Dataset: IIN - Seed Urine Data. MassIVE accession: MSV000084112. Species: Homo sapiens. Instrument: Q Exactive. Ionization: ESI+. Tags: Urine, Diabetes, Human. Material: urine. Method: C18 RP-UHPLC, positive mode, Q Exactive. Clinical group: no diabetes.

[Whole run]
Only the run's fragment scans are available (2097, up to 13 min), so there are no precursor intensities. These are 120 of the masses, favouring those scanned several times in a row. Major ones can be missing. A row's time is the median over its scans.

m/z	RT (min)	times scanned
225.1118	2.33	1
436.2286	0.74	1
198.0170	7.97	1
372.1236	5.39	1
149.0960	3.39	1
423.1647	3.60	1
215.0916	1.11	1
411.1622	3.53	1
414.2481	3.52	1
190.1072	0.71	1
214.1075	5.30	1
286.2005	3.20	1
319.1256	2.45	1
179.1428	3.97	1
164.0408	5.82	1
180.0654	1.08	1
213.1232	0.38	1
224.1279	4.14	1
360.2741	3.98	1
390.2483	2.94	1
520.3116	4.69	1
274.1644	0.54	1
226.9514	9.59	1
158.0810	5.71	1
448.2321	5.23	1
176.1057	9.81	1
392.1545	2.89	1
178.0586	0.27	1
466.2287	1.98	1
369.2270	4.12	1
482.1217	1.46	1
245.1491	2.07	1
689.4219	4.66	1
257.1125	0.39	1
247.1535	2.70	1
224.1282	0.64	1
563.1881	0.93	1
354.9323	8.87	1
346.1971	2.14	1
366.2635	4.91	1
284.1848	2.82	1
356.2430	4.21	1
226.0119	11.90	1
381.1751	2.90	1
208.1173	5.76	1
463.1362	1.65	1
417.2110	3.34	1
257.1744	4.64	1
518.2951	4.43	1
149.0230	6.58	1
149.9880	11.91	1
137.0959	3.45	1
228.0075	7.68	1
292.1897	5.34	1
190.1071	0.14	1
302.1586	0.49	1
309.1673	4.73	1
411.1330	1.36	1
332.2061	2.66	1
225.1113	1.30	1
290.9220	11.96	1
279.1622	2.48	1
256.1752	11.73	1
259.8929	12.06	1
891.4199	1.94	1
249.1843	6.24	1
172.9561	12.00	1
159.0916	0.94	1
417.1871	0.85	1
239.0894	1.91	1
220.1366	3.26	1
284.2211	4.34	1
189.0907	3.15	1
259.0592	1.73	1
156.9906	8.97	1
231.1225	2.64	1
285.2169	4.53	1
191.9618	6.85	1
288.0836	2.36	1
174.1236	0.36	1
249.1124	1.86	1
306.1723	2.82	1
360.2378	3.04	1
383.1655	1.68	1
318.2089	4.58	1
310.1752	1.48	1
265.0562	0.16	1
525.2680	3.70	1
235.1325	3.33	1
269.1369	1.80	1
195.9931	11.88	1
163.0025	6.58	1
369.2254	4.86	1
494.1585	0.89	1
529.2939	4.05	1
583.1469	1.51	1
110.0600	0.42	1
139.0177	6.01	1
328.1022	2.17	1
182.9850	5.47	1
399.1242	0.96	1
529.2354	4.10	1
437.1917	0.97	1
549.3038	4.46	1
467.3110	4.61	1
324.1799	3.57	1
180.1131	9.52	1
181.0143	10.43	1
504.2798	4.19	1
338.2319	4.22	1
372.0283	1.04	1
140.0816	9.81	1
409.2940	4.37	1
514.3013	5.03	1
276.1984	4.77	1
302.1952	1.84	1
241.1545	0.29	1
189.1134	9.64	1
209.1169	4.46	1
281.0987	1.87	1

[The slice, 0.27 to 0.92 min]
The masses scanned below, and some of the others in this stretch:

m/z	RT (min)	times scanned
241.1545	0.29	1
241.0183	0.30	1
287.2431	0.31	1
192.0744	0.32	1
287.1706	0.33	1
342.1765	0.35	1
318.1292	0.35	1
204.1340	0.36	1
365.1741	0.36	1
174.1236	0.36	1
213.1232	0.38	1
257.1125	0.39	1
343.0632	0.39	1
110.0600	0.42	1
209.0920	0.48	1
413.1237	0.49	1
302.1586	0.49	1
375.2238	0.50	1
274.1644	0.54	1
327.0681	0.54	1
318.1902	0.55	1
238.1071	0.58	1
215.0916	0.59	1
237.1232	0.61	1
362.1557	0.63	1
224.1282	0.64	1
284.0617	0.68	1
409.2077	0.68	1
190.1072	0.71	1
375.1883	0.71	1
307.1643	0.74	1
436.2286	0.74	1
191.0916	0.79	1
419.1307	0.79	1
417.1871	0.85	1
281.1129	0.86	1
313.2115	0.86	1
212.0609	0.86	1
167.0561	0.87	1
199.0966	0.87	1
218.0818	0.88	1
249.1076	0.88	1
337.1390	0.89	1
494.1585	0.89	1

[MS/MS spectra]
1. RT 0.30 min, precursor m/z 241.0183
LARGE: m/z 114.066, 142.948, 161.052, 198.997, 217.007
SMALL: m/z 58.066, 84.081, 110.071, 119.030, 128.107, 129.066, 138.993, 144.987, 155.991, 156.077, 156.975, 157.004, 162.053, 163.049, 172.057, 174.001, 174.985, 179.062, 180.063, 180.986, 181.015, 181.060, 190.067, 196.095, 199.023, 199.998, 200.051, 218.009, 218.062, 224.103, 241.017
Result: Losses from the precursor: HPO3 to 161.052. No formula scored well. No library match.

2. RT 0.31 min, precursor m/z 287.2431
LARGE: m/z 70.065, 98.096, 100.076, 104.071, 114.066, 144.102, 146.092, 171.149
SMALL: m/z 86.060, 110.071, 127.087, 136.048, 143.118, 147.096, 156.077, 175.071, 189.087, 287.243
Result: Tentatively N1,N12-Diacetylspermine, CC(=O)NCCCNCCCCNCCCNC(C)=O (C14H30N4O2, [M+H]+). A better scan would help confirm this. Confidence 0.60.
Assigned peaks:
  287.243 C14H31N4O2+ precursor
  171.149 C9H19N2O+ (C5H12N2O lost)
  156.077 C6H10N3O2+
  146.092 C5H12N3O2+ (C9H19N lost)
  144.102 C7H14NO2+ (C7H17N3 lost)
  143.118 C7H15N2O+ (C7H16N2O lost)
  114.066 C4H8N3O+ (C10H23NO lost)
  104.071 C4H10NO2+ (C10H21N3 lost)
  100.076 C5H10NO+ (C9H21N3O lost)
  98.096 C6H12N+ (C8H19N3O2 lost)
  70.065 C4H8N+
Candidates for C14H30N4O2 [M+H]+, with the chance of each:
  N1,N12-Diacetylspermine, CC(=O)NCCCNCCCCNCCCNC(C)=O 60%
  none of these 40%

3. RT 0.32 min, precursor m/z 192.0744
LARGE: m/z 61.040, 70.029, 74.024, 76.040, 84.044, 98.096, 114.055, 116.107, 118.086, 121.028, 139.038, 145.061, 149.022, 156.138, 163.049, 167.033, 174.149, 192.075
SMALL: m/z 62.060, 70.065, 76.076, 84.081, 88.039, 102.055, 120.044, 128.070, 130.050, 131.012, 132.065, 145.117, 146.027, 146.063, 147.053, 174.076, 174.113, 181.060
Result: Ion formula C7H11N3NaO2+; adduct and structure open. A better scan would help confirm this. Some main peaks are unassigned, so the spectrum may be mixed.

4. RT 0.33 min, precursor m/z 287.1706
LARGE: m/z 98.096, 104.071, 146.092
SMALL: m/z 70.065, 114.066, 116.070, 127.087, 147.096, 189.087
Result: Candidate ion formulas, none certain: C12H23N4O4+ 0.65. If right, neutral C12H22N4O4, [M+H]+. If C12H23N4O4+: assigned ions: 146.092 C5H12N3O2+, 127.087 C6H11N2O+, 116.070 C5H10NO2+, 114.066 C4H8N3O+, 104.071 C4H10NO2+, 98.096 C6H12N+, 70.065 C4H8N+. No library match.

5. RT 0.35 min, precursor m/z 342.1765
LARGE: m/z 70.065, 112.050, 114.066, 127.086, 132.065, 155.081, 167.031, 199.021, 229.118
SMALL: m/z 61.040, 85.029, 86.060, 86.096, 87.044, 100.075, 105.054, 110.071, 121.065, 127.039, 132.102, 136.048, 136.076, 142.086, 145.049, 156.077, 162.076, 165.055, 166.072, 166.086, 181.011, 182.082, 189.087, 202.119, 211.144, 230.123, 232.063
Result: Fragments with one fitting formula: 166.072 C6H8N5O+, 156.077 C6H10N3O2+, 155.081 C7H11N2O2+, 132.065 C5H10NO3+, 127.086 C6H11N2O+, 112.050 C4H6N3O+, 110.071 C5H8N3+, 86.096 C5H12N+, 85.029 C4H5O2+, 70.065 C4H8N+. No formula scored well. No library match.

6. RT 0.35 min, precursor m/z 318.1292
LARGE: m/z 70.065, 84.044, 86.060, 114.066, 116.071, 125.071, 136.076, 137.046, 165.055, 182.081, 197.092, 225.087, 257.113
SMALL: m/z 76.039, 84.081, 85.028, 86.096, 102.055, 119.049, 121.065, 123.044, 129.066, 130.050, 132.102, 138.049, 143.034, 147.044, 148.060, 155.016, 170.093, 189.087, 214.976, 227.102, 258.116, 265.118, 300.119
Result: C12H20N3O7+; most likely C12H19N3O7 as [M+H]+. No structure assigned. Confidence 0.92. Likely class: Carboxylic acids and derivatives. A better scan would help confirm this.
Assigned peaks:
  257.113 C11H17N2O5+ (CH3NO2 lost)
  227.102 C10H15N2O4+ (C2H5NO3 lost)
  225.087 C10H13N2O4+ (C2H7NO3 lost)
  197.092 C9H13N2O3+ (C3H7NO4 lost)
  189.087 C7H13N2O4+ (C5H7NO3 lost)
  182.081 C9H12NO3+ (C3H8N2O4 lost)
  165.055 C9H9O3+ (C3H11N3O4 lost)
  143.034 C6H7O4+ (C6H13N3O3 lost)
  136.076 C8H10NO+ (C4H10N2O6 lost)
  132.102 C6H14NO2+ (C6H6N2O5 lost)
  130.050 C5H8NO3+ (C7H12N2O4 lost)
  125.071 C6H9N2O+ (C6H11NO6 lost)
  123.044 C7H7O2+ (C5H13N3O5 lost)
  116.071 C5H10NO2+
  114.066 C4H8N3O+
  102.055 C4H8NO2+
  86.096 C5H12N+
  86.060 C4H8NO+
  85.028 C4H5O2+
  84.081 C5H10N+
  84.044 C4H6NO+
  70.065 C4H8N+
Candidates for C12H19N3O7 [M+H]+, with the chance of each:
  <small>D</small>-Fructose-<small>L</small>-histidine, O=C(O)C(Cc1cnc[nH]1)NCC(=O)C(O)C(O)C(O)CO 18%
  N-(1-Deoxy-1-fructosyl)histidine, O=C(O)C(Cc1c[nH]cn1)NCC1(O)OC(CO)C(O)C1O 11%
  O=C(O)C(Cc1cnc[nH]1)NCC1(O)OCC(O)C(O)C1O 4%
  none of these 67%

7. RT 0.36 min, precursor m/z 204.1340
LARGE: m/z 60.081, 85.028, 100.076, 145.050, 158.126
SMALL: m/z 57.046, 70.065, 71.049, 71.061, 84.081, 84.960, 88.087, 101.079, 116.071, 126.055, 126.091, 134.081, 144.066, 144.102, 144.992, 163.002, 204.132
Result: Ion formula probably C8H18N3O3+. Confidence 0.58.
Assigned peaks:
  204.132 C8H18N3O3+ precursor
  134.081 C5H12NO3+ (C3H6N2 lost)
  116.071 C5H10NO2+ (C3H8N2O lost)
  100.076 C5H10NO+ (C3H8N2O2 lost)
  88.087 C3H10N3+ (C5H8O3 lost)
  85.028 C4H5O2+ (C4H13N3O lost)
  71.061 C3H7N2+ (C5H11NO3 lost)
  71.049 C4H7O+ (C4H11N3O2 lost)
  70.065 C4H8N+ (C4H10N2O3 lost)
  60.081 C3H10N+ (C5H8N2O3 lost)

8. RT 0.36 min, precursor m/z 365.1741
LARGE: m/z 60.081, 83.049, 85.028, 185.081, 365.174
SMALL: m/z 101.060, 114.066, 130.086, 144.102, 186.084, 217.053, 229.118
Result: C15H29N2O6S+; most likely C15H28N2O6S as [M+H]+. No structure assigned. Confidence 0.73.
Assigned peaks:
  365.174 C15H29N2O6S+ precursor
  185.081 C9H13O4+ (C6H16N2O2S lost)
  144.102 C7H14NO2+
  130.086 C6H12NO2+
  85.028 C4H5O2+
  83.049 C5H7O+
  60.081 C3H10N+
Candidates for C15H28N2O6S [M+H]+, with the chance of each:
  CC(SCC(N)C(=O)O)C(C)C(=O)OC(CC(=O)[O-])C[N+](C)(C)C (in silico) 12%
  none of these 88%

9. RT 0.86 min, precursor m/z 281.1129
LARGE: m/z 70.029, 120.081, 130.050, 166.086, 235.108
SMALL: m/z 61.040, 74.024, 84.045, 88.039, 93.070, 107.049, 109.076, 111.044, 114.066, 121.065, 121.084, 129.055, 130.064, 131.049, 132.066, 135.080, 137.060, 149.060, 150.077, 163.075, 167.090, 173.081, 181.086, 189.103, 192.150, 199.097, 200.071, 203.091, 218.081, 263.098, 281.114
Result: Tentatively beta-aspartyl-phenylalanine, NC(CC(=O)NC(Cc1ccccc1)C(=O)O)C(=O)O (C13H16N2O5, [M+H]+). Confidence 0.59.
Assigned peaks:
  281.114 C13H17N2O5+ precursor
  235.108 C12H15N2O3+ (CH2O2 lost)
  203.091 C9H15O5+ (C4H2N2 lost)
  166.086 C9H12NO2+ (C4H5NO3 lost)
  132.066 C5H10NO3+ (C8H7NO2 lost)
  130.050 C5H8NO3+ (C8H9NO2 lost)
  120.081 C8H10N+ (C5H7NO5 lost)
  109.076 C6H9N2+ (C7H8O5 lost)
  107.049 C7H7O+ (C6H10N2O4 lost)
  74.024 C2H4NO2+
  70.029 C3H4NO+
Candidates for C13H16N2O5 [M+H]+, with the chance of each:
  beta-aspartyl-phenylalanine, NC(CC(=O)NC(Cc1ccccc1)C(=O)O)C(=O)O 59%
  Asp-Phe, NC(CC(=O)O)C(=O)NC(Cc1ccccc1)C(=O)O 5%
  none of these 36%

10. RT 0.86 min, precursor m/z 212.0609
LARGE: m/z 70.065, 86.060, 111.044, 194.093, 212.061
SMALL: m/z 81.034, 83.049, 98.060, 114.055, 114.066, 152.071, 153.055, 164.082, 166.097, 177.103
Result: Fragments with one fitting formula: 152.071 C8H10NO2+, 70.065 C4H8N+. No formula scored well. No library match.

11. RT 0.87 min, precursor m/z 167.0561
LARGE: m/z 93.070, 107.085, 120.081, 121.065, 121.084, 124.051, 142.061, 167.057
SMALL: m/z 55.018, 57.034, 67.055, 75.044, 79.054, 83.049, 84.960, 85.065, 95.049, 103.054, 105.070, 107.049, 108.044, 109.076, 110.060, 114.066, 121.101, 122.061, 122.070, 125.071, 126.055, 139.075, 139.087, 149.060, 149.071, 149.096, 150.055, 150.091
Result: C6H7N4O2+; most likely C6H6N4O2 as [M+H]+. No structure assigned.

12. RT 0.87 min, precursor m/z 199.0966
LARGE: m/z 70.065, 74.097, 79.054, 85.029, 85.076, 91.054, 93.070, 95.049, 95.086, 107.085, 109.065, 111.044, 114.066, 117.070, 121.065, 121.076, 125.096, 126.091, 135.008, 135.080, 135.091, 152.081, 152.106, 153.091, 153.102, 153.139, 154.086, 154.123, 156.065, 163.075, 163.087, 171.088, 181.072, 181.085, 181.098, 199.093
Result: Losses from the precursor: H2O to 181.085, 2 H2O to 163.075, CH2O2 to 153.091, CH2O2 + H2O to 135.080. Fragments with one fitting formula: 153.102 C8H13N2O+, 152.081 C7H10N3O+, 135.091 C8H11N2+, 135.080 C9H11O+, 126.091 C7H12NO+, 121.076 C7H9N2+, 111.044 C6H7O2+, 109.065 C7H9O+, 107.085 C8H11+, 95.086 C7H11+, 95.049 C6H7O+, 93.070 C7H9+, 91.054 C7H7+, 85.029 C4H5O2+, 79.054 C6H7+, 70.065 C4H8N+. No formula scored well. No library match.

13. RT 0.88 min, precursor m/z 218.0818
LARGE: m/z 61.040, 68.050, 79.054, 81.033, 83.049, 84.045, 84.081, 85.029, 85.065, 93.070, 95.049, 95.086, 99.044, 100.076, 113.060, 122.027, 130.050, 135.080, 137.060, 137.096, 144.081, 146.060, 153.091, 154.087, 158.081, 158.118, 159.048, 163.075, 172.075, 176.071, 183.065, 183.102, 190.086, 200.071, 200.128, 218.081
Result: C12H12NO3+; most likely C12H11NO3 as [M+H]+. No structure assigned. Confidence 0.72.
Assigned peaks:
  218.081 C12H12NO3+ precursor
  200.071 C12H10NO2+ (H2O lost)
  190.086 C11H12NO2+ (CO lost)
  176.071 C10H10NO2+ (C2H2O lost)
  172.075 C11H10NO+ (CH2O2 lost)
  163.075 C10H11O2+ (C2HNO lost)
  146.060 C9H8NO+ (C3H4O2 lost)
  144.081 C10H10N+ (C2H2O3 lost)
  137.060 C8H9O2+ (C4H3NO lost)
  135.080 C9H11O+ (C3HNO2 lost)
  130.050 C5H8NO3+ (C7H4 lost)
  113.060 C6H9O2+ (C6H3NO lost)
  99.044 C5H7O2+ (C7H5NO lost)
  95.049 C6H7O+ (C6H5NO2 lost)
  93.070 C7H9+ (C5H3NO3 lost)
  85.029 C4H5O2+ (C8H7NO lost)
  84.045 C4H6NO+ (C8H6O2 lost)
  83.049 C5H7O+ (C7H5NO2 lost)
  81.033 C5H5O+ (C7H7NO2 lost)
  79.054 C6H7+ (C6H5NO3 lost)
  68.050 C4H6N+ (C8H6O3 lost)

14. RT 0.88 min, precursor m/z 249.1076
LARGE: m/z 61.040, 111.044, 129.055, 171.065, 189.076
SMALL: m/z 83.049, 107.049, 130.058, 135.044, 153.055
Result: C9H17N2O6+; most likely C9H16N2O6 as [M+H]+. No structure assigned. Confidence 0.76.
Assigned peaks:
  189.076 C8H13O5+ (CH4N2O lost)
  171.065 C8H11O4+ (CH6N2O2 lost)
  135.044 C8H7O2+
  129.055 C6H9O3+ (C3H8N2O3 lost)
  111.044 C6H7O2+ (C3H10N2O4 lost)

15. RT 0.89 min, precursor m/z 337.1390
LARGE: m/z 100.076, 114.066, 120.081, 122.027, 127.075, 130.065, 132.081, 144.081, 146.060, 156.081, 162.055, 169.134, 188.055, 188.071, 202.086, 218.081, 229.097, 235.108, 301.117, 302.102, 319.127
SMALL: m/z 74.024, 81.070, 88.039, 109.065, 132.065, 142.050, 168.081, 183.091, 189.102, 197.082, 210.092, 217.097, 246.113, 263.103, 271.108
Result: C16H21N2O6+; most likely C16H20N2O6 as [M+H]+. No structure assigned. Confidence 0.93.
Assigned peaks:
  319.127 C16H19N2O5+ (H2O lost)
  302.102 C16H16NO5+ (H2O + NH3 lost)
  301.117 C16H17N2O4+ (2 H2O lost)
  271.108 C15H15N2O3+
  263.103 C13H15N2O4+ (C3H6O2 lost)
  246.113 C14H16NO3+ (C2H5NO3 lost)
  235.108 C12H15N2O3+ (C4H6O3 lost)
  229.097 C13H13N2O2+ (C3H8O4 lost)
  218.081 C12H12NO3+ (C4H9NO3 lost)
  217.097 C12H13N2O2+ (C4H8O4 lost)
  210.092 C14H12NO+
  202.086 C12H12NO2+ (C4H9NO4 lost)
  197.082 C10H13O4+ (C6H8N2O2 lost)
  189.102 C11H13N2O+ (C5H8O5 lost)
  188.071 C11H10NO2+ (C5H11NO4 lost)
  188.055 C7H10NO5+ (C9H11NO lost)
  183.091 C12H11N2+ (C4H10O6 lost)
  169.134 C9H17N2O+ (C7H4O5 lost)
  168.081 C12H10N+ (C4H11NO6 lost)
  162.055 C9H8NO2+ (C7H13NO4 lost)
  156.081 C11H10N+ (C5H11NO6 lost)
  146.060 C9H8NO+ (C7H13NO5 lost)
  144.081 C10H10N+ (C6H11NO6 lost)
  142.050 C6H8NO3+ (C10H13NO3 lost)
  132.081 C9H10N+
  132.065 C5H10NO3+
  130.065 C9H8N+
  127.075 C7H11O2+
  120.081 C8H10N+
  109.065 C7H9O+
  100.076 C5H10NO+
  88.039 C3H6NO2+
  81.070 C6H9+

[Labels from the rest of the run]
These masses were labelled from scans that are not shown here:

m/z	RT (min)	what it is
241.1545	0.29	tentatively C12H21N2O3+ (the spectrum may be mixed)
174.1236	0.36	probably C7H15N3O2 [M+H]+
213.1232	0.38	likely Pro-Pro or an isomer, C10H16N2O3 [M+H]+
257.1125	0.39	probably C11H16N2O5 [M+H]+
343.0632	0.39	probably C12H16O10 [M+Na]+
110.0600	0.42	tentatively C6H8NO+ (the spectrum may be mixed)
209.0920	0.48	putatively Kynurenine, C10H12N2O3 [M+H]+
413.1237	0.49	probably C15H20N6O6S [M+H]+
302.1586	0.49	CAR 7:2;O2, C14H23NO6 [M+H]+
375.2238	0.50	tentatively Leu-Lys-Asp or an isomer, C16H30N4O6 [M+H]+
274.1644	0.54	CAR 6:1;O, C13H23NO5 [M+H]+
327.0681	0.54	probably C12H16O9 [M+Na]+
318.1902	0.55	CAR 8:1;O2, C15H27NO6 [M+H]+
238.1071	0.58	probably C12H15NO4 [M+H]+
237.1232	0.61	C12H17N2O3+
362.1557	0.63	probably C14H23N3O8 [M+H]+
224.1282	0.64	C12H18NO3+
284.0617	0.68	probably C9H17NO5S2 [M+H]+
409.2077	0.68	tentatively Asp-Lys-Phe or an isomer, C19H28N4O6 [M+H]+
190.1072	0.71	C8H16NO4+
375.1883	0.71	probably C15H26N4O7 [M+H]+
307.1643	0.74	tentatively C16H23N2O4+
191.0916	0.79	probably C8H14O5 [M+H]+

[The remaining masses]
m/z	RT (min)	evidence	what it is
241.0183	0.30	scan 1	unknown
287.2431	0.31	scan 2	tentatively N1,N12-Diacetylspermine, C14H30N4O2 [M+H]+
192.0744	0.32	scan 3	probably C7H11N3NaO2+ (the spectrum may be mixed)
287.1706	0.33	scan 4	unknown
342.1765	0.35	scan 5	unknown
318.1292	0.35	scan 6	probably C12H19N3O7 [M+H]+
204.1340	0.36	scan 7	tentatively C8H18N3O3+
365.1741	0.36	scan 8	probably C15H28N2O6S [M+H]+
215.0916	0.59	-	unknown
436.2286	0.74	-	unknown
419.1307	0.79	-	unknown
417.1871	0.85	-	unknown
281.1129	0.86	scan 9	tentatively beta-aspartyl-phenylalanine, C13H16N2O5 [M+H]+
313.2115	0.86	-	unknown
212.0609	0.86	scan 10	unknown
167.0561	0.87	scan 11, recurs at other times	probably C6H6N4O2 [M+H]+ (perhaps background, or a peak's tail)
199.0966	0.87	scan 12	unknown
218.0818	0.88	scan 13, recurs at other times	probably C12H11NO3 [M+H]+ (perhaps background, or a peak's tail)
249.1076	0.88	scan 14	probably C9H16N2O6 [M+H]+
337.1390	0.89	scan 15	probably C16H20N2O6 [M+H]+
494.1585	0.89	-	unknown